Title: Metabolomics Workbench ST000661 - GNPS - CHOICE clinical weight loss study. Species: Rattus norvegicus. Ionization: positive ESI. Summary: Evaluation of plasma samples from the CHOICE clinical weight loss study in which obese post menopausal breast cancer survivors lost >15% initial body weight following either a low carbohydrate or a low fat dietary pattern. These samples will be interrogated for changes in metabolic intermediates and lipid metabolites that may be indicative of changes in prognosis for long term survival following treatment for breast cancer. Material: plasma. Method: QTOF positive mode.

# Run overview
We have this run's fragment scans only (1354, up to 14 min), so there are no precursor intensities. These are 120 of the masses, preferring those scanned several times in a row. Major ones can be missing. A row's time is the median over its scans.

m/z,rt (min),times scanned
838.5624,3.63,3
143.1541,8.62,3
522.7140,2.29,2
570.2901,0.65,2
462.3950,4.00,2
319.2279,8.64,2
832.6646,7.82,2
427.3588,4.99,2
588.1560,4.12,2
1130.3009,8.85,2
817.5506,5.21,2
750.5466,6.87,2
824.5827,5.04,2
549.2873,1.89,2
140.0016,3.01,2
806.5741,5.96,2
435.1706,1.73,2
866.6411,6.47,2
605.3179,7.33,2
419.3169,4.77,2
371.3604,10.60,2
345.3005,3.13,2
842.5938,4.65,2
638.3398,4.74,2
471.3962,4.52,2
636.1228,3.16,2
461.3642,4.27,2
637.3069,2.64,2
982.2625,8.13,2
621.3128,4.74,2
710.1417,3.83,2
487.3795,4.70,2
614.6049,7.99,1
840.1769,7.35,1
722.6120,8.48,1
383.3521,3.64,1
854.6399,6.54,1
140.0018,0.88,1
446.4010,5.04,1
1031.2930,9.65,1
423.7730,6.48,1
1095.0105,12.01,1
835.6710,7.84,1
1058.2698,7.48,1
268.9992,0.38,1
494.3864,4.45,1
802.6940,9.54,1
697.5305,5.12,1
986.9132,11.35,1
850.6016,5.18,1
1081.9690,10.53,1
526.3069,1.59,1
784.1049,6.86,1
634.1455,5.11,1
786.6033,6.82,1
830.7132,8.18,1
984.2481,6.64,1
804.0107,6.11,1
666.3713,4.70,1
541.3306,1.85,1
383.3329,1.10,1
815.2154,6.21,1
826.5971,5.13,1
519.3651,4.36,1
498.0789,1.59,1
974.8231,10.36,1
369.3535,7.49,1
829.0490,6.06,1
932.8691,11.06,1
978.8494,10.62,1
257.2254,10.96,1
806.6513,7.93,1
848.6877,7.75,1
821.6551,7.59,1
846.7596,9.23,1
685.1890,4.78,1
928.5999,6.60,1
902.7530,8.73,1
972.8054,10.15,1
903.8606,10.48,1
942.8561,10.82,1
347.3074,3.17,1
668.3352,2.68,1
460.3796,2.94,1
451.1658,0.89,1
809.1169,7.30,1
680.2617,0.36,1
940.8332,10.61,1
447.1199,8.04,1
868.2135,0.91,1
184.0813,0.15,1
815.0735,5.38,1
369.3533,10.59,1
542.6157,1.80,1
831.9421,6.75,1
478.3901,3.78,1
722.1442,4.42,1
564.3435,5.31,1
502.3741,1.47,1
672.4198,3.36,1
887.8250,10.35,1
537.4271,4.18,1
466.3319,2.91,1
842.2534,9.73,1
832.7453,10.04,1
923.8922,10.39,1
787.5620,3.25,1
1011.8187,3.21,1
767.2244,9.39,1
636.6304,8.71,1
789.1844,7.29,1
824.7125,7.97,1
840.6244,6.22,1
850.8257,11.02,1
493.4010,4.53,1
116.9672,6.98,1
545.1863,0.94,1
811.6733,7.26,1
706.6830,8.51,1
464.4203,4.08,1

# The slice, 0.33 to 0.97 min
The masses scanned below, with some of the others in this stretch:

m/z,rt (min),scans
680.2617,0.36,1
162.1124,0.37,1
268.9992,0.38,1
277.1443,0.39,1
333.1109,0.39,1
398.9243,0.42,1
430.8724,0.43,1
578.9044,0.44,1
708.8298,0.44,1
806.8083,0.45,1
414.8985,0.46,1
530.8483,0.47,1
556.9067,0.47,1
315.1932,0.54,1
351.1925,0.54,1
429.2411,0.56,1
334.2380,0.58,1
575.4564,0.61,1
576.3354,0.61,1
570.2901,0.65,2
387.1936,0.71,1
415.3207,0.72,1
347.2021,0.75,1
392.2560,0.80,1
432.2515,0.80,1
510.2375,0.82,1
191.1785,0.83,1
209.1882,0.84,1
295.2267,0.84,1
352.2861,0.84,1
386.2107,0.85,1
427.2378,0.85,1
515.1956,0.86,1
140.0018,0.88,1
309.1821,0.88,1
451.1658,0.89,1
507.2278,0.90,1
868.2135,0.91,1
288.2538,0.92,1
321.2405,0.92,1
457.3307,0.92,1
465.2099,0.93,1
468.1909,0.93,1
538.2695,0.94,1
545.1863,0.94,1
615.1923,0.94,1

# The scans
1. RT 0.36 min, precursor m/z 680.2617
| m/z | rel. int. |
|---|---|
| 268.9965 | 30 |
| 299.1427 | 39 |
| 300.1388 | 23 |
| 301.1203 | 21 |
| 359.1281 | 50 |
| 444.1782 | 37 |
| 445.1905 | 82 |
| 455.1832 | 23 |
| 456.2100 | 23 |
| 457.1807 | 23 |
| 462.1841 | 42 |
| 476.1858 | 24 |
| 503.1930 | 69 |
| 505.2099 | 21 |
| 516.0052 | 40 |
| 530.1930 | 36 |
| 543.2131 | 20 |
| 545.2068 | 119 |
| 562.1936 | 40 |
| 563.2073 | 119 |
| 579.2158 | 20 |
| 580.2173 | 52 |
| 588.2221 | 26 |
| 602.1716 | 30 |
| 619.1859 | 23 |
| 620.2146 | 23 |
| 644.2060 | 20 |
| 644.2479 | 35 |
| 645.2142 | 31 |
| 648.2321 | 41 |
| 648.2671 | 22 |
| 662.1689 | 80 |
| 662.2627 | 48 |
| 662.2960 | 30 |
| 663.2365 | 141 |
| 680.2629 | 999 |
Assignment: Precursor loses NH3 to 663.2365, CH4O to 648.2321.

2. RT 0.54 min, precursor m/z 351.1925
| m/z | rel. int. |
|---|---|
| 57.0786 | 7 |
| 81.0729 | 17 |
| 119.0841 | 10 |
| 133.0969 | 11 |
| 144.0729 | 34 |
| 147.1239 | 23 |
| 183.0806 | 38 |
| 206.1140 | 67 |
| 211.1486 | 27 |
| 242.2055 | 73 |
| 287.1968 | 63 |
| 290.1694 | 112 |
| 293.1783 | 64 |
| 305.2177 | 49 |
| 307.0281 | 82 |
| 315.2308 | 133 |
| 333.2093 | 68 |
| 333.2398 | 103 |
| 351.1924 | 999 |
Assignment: Fragments with one fitting formula: 147.1239 C5H15N4O+, 133.0969 C5H13N2O2+.

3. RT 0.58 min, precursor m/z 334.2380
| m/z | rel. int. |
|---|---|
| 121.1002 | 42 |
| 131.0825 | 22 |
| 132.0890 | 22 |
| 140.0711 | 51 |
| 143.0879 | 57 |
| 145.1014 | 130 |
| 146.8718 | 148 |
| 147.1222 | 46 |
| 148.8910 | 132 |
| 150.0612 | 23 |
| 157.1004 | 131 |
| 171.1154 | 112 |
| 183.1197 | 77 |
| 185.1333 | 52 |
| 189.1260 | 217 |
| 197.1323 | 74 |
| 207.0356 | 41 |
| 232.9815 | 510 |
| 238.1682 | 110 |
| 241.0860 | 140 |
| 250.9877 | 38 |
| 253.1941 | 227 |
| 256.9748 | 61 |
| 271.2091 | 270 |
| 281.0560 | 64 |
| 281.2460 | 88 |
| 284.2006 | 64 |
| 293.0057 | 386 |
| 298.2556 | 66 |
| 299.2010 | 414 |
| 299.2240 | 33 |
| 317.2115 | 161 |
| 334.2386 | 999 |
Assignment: Ion C20H32NO3+, likely [M+NH4]+ of C20H28O3; structure open.

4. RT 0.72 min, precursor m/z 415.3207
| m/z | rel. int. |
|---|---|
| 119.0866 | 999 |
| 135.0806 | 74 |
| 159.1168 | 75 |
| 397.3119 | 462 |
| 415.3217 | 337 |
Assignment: Composition C27H43O3+; not identified further. Confidence 1.00. Likely class: Steroids and steroid derivatives.
Assigned peaks:
- 119.0866 C9H11+
- 135.0806 C9H11O+
- 159.1168 C12H15+
- 397.3119 C27H41O2+
- 415.3217 C27H43O3+ precursor

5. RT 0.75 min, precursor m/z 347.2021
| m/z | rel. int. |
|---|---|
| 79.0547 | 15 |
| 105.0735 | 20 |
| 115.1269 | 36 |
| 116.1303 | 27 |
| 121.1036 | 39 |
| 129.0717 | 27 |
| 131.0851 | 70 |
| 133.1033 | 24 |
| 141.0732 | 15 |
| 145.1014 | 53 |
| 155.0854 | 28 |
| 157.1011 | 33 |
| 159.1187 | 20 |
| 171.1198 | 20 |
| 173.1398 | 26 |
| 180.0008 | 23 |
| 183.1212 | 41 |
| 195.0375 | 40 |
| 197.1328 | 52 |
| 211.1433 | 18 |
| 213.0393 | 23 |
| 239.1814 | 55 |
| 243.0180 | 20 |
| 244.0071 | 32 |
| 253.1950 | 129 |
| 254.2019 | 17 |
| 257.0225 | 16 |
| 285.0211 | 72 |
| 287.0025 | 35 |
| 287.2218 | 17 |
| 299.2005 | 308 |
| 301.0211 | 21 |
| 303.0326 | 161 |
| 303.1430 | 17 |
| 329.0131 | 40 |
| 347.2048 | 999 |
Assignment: Fragments with one fitting formula: 157.1011 C12H13+, 155.0854 C12H11+, 145.1014 C11H13+.

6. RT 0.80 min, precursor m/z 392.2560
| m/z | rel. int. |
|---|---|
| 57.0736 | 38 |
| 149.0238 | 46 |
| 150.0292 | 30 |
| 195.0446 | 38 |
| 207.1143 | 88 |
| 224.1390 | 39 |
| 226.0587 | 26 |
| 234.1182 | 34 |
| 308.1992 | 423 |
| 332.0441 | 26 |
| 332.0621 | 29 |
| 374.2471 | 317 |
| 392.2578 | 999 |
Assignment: Ion C21H34N3O4+, likely [M+H]+ of C21H33N3O4; structure open. Confidence 0.94. Likely class: Benzene and substituted derivatives.
Assigned peaks:
- 149.0238 C8H5O3+
- 150.0292 C6H4N3O2+
- 195.0446 C13H7O2+
- 207.1143 C11H15N2O2+
- 224.1390 C11H18N3O2+
- 374.2471 C21H32N3O3+
- 392.2578 C21H34N3O4+ precursor
Possible structures for C21H33N3O4 [M+H]+ (probability):
- CC(C)(C)C(=O)Nc1cc(NC(=O)C(C)(C)C)c(O)c(NC(=O)C(C)(C)C)c1 (in silico) 0.04
- CC(C)CC(=O)Nc1cc(NC(=O)CC(C)C)c(O)c(NC(=O)CC(C)C)c1 (in silico) 0.04
- CCCCC(=O)Nc1cc(NC(=O)CCCC)c(O)c(NC(=O)CCCC)c1 (in silico) 0.03
- not listed 0.89

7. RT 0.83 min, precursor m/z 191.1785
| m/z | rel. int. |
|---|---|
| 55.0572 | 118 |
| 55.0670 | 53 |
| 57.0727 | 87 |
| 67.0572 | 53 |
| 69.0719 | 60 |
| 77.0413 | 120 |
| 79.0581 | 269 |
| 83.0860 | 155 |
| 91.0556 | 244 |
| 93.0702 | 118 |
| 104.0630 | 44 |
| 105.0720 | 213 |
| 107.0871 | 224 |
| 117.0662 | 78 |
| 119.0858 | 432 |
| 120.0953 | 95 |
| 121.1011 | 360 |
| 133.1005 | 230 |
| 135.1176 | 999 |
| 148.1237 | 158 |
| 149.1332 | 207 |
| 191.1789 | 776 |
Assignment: Composition C14H23+; not identified further. Confidence 1.00.
Assigned peaks:
- 83.0860 C6H11+
- 91.0556 C7H7+
- 93.0702 C7H9+
- 119.0858 C9H11+
- 121.1011 C9H13+
- 133.1005 C10H13+
- 135.1176 C10H15+
- 149.1332 C11H17+
- 191.1789 C14H23+ precursor

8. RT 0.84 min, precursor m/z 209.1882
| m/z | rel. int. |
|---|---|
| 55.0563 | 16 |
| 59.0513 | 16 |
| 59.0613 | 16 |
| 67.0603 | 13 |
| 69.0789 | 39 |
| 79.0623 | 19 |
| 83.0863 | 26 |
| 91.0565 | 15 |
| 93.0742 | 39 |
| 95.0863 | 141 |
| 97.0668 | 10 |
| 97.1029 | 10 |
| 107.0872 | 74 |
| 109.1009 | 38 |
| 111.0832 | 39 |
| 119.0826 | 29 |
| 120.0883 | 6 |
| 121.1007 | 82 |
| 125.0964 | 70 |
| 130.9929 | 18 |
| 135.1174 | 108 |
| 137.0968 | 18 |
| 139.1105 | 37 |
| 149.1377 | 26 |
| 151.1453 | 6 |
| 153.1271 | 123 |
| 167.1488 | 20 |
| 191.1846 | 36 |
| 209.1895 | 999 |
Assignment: Fragments with one fitting formula: 135.1174 C10H15+, 109.1009 C8H13+.

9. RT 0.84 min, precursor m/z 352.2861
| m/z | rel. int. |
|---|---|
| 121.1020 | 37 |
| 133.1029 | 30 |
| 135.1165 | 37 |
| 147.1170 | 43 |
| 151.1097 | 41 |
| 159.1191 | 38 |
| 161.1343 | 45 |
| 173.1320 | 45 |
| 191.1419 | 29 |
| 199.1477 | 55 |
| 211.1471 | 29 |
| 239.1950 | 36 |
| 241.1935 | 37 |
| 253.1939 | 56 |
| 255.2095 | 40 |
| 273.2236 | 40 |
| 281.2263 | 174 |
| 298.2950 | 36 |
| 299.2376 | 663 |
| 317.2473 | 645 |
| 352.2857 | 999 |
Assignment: Composition C21H38NO3+; not identified further. Confidence 1.00.
Assigned peaks:
- 121.1020 C9H13+
- 135.1165 C10H15+
- 147.1170 C11H15+
- 173.1320 C13H17+
- 253.1939 C19H25+
- 255.2095 C19H27+
- 273.2236 C19H29O+
- 281.2263 C21H29+
- 299.2376 C21H31O+
- 317.2473 C21H33O2+
- 352.2857 C21H38NO3+ precursor

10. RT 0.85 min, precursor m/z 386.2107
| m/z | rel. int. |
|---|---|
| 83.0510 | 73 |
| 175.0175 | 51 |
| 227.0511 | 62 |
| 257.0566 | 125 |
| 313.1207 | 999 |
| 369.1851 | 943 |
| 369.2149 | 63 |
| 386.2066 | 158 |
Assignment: Ion formula probably C19H33NO5P+. Confidence 0.57.
Assigned peaks:
- 257.0566 C11H14O5P+
- 313.1207 C15H22O5P+
- 369.1851 C19H30O5P+
- 386.2066 C19H33NO5P+ precursor

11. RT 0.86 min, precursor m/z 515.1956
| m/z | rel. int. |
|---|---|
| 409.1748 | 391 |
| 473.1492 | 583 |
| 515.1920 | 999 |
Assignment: Ion C22H38NaO8P2+, likely [M+Na]+ of C22H38O8P2; structure open. Another ion of the same compound would help confirm this. Confidence 0.78.
Assigned peaks:
- 473.1492 C19H32NaO8P2+
- 515.1920 C22H38NaO8P2+ precursor

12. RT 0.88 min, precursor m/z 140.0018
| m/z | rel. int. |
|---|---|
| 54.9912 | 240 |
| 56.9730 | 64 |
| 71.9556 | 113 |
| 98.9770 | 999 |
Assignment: Likely inorganic or metal-containing ion. Confidence 0.80.

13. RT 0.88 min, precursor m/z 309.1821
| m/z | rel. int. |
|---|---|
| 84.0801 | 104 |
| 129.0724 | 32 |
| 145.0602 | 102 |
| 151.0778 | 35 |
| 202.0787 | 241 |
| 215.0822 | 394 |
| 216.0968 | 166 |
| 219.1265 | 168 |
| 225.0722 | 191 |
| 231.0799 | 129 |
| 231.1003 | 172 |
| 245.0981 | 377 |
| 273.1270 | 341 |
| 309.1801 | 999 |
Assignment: Fragments with one fitting formula: 145.0602 C5H9N2O3+, 84.0801 C5H10N+.

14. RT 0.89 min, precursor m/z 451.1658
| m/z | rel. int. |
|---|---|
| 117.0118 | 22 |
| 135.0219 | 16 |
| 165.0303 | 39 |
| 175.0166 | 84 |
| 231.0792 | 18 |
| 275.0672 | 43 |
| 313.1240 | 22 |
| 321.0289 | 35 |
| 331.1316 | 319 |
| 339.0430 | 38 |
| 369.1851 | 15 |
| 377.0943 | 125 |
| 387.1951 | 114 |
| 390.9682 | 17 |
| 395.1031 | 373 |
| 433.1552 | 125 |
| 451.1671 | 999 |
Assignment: Precursor loses H2O to 433.1552, C4H8 to 395.1031.

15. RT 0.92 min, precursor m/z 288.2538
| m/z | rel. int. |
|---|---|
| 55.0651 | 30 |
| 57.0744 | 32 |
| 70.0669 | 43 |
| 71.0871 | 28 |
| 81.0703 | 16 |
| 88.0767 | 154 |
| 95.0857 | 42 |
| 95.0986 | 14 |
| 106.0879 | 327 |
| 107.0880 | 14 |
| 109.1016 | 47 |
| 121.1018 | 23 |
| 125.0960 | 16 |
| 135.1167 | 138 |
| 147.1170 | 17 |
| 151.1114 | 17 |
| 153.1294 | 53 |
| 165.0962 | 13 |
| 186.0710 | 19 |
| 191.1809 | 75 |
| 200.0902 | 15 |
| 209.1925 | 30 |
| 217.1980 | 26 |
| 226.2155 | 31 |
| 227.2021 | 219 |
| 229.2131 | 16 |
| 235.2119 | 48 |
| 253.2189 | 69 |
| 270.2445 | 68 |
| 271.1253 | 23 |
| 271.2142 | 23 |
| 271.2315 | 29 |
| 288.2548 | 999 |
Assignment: Likely Lauryl diethanolamide, CCCCCCCCCCCC(=O)N(CCO)CCO or a close isomer (C16H33NO3, [M+H]+). Confidence 0.87. Likely class: Fatty Acyls.
Assigned peaks:
- 81.0703 C6H9+
- 88.0767 C4H10NO+
- 95.0857 C7H11+
- 109.1016 C8H13+
- 121.1018 C9H13+
- 125.0960 C8H13O+
- 135.1167 C10H15+
- 147.1170 C11H15+
- 151.1114 C10H15O+
- 191.1809 C14H23+
- 226.2155 C14H28NO+
- 227.2021 C14H27O2+
- 270.2445 C16H32NO2+
- 288.2548 C16H34NO3+ precursor

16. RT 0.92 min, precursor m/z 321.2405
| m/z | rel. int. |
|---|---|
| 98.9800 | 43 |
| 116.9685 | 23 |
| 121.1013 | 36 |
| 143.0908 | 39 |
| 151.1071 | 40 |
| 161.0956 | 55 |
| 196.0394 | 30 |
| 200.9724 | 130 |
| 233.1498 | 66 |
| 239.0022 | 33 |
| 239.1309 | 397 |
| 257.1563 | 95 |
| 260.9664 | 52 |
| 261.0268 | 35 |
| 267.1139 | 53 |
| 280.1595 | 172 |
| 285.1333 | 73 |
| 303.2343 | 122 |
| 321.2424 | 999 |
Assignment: Ion formula probably C18H34NaO3+. Another ion of the same compound would help confirm this.

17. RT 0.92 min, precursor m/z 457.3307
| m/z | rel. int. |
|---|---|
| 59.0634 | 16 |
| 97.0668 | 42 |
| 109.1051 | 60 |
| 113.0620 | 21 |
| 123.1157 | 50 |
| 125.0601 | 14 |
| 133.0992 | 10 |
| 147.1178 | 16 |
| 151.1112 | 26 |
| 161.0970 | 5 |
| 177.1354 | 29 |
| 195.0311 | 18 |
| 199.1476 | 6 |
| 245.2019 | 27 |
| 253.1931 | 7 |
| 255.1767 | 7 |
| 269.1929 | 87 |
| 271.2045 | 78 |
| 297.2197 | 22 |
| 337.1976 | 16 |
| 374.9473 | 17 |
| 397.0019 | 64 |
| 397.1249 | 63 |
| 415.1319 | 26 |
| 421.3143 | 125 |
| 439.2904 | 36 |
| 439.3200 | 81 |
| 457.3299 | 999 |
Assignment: Composition C29H45O4+; not identified further. This scan alone may not settle the call.

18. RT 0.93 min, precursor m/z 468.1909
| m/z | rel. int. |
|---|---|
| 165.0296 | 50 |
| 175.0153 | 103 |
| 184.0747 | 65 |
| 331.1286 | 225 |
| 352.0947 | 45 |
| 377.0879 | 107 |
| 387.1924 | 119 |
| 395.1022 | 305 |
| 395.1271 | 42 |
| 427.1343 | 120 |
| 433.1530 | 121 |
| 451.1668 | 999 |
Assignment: Precursor loses H2O + NH3 to 433.1530. Candidate ion formulas, none certain: C21H31N3O7P+, score 0.28.

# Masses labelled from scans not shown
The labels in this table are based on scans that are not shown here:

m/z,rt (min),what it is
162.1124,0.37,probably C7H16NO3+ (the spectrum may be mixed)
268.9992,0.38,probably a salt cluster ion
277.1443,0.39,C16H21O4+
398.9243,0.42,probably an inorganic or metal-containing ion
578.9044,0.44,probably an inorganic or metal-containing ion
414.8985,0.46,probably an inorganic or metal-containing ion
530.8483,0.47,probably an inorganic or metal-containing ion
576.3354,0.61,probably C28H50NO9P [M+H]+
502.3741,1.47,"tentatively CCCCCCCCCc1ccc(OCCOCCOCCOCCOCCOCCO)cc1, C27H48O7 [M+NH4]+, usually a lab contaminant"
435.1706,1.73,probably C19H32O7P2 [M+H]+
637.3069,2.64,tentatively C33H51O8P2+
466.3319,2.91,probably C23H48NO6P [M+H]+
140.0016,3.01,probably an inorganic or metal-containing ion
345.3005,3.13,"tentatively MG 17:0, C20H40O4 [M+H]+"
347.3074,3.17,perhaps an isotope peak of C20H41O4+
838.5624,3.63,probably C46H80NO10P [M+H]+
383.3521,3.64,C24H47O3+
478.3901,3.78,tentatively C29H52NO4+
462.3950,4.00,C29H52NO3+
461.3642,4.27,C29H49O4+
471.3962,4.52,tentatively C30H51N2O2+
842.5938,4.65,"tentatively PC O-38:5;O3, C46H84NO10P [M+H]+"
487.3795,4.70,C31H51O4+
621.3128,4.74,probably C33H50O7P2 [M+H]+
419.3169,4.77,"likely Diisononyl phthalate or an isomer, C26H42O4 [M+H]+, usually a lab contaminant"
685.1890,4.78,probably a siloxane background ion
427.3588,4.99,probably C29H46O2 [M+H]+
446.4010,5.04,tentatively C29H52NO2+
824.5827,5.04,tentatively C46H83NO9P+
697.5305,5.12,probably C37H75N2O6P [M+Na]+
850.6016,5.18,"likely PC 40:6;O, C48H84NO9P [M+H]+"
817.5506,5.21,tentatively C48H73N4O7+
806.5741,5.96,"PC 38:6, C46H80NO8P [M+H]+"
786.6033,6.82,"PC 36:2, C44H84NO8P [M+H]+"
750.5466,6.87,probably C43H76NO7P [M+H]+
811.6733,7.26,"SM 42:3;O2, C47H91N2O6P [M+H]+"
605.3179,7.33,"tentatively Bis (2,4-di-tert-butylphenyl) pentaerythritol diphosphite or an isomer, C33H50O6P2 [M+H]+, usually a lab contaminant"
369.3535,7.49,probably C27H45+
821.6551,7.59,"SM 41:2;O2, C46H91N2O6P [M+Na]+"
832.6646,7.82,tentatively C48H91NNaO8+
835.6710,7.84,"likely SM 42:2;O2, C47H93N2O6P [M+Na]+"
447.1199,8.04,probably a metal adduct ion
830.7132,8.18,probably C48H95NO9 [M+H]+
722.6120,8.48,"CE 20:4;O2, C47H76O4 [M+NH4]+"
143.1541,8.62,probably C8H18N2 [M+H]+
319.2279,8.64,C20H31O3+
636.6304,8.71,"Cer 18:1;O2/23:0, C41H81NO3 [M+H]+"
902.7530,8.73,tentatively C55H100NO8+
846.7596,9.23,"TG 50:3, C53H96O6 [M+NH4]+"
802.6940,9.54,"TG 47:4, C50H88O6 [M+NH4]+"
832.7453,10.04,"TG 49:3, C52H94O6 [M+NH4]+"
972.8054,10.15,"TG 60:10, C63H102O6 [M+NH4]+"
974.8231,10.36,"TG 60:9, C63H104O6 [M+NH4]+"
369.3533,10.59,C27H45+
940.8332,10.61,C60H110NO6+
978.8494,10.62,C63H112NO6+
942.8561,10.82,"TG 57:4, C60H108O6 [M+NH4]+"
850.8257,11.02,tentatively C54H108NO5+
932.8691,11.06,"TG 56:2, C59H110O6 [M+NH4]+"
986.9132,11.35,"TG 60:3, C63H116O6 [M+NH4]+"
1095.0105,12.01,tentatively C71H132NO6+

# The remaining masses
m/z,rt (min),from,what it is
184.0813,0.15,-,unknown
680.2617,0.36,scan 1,unknown
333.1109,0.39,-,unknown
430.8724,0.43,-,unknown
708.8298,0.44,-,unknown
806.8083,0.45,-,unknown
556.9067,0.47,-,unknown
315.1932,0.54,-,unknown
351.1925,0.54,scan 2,unknown
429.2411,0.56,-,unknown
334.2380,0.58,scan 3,probably C20H28O3 [M+NH4]+
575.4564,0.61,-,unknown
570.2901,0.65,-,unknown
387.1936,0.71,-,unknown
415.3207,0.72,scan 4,C27H43O3+
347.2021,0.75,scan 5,unknown
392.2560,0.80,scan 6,probably C21H33N3O4 [M+H]+
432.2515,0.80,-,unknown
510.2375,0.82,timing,probably [M+NH4]+ of the molecule that gives 515.1956 (C22H38O8P2)
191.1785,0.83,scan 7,C14H23+
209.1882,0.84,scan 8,unknown
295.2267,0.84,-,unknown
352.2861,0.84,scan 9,C21H38NO3+
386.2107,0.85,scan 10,tentatively C19H33NO5P+
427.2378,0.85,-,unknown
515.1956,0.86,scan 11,probably C22H38O8P2 [M+Na]+
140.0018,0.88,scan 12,probably an inorganic or metal-containing ion
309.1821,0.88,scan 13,unknown
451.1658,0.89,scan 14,unknown
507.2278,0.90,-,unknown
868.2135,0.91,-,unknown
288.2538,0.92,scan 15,"likely Lauryl diethanolamide or an isomer, C16H33NO3 [M+H]+, usually a lab contaminant"
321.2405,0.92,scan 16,tentatively C18H34NaO3+
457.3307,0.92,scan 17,probably C29H45O4+
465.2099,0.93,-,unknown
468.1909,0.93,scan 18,unknown
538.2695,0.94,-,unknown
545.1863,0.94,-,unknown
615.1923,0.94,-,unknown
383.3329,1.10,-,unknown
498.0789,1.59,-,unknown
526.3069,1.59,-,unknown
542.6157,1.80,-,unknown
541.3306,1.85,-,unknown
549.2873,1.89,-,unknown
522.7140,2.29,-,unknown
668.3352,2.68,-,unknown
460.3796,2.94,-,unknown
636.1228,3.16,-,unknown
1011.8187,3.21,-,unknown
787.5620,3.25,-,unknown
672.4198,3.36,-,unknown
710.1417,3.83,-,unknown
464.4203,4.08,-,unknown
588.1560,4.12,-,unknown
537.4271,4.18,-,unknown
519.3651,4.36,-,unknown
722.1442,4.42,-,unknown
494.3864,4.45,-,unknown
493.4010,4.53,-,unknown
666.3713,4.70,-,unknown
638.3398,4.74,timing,probably [M+NH4]+ of the molecule that gives 621.3128 (C33H50O7P2)
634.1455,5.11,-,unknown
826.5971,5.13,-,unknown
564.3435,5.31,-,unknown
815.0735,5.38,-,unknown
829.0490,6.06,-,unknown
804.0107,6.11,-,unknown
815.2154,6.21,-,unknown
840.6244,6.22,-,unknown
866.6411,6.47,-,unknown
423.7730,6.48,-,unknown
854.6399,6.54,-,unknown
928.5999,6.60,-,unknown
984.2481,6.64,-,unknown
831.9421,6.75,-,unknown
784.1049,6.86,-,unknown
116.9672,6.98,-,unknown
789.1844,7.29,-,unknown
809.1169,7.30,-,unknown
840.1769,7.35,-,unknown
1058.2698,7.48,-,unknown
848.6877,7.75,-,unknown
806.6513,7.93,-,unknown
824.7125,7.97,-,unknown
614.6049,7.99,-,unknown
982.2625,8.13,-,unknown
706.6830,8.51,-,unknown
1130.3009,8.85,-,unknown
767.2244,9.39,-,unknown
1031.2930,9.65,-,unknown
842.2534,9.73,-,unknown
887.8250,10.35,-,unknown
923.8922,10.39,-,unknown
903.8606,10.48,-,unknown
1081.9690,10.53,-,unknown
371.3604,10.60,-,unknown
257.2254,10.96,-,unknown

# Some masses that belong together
- At 0.86 min, 2 masses probably come from one molecule, C22H38O8P2: 515.1956 [M+Na]+ and 510.2375 [M+NH4]+.
- At 4.74 min, 2 masses probably come from one molecule, C33H50O7P2: 621.3128 [M+H]+ and 638.3398 [M+NH4]+.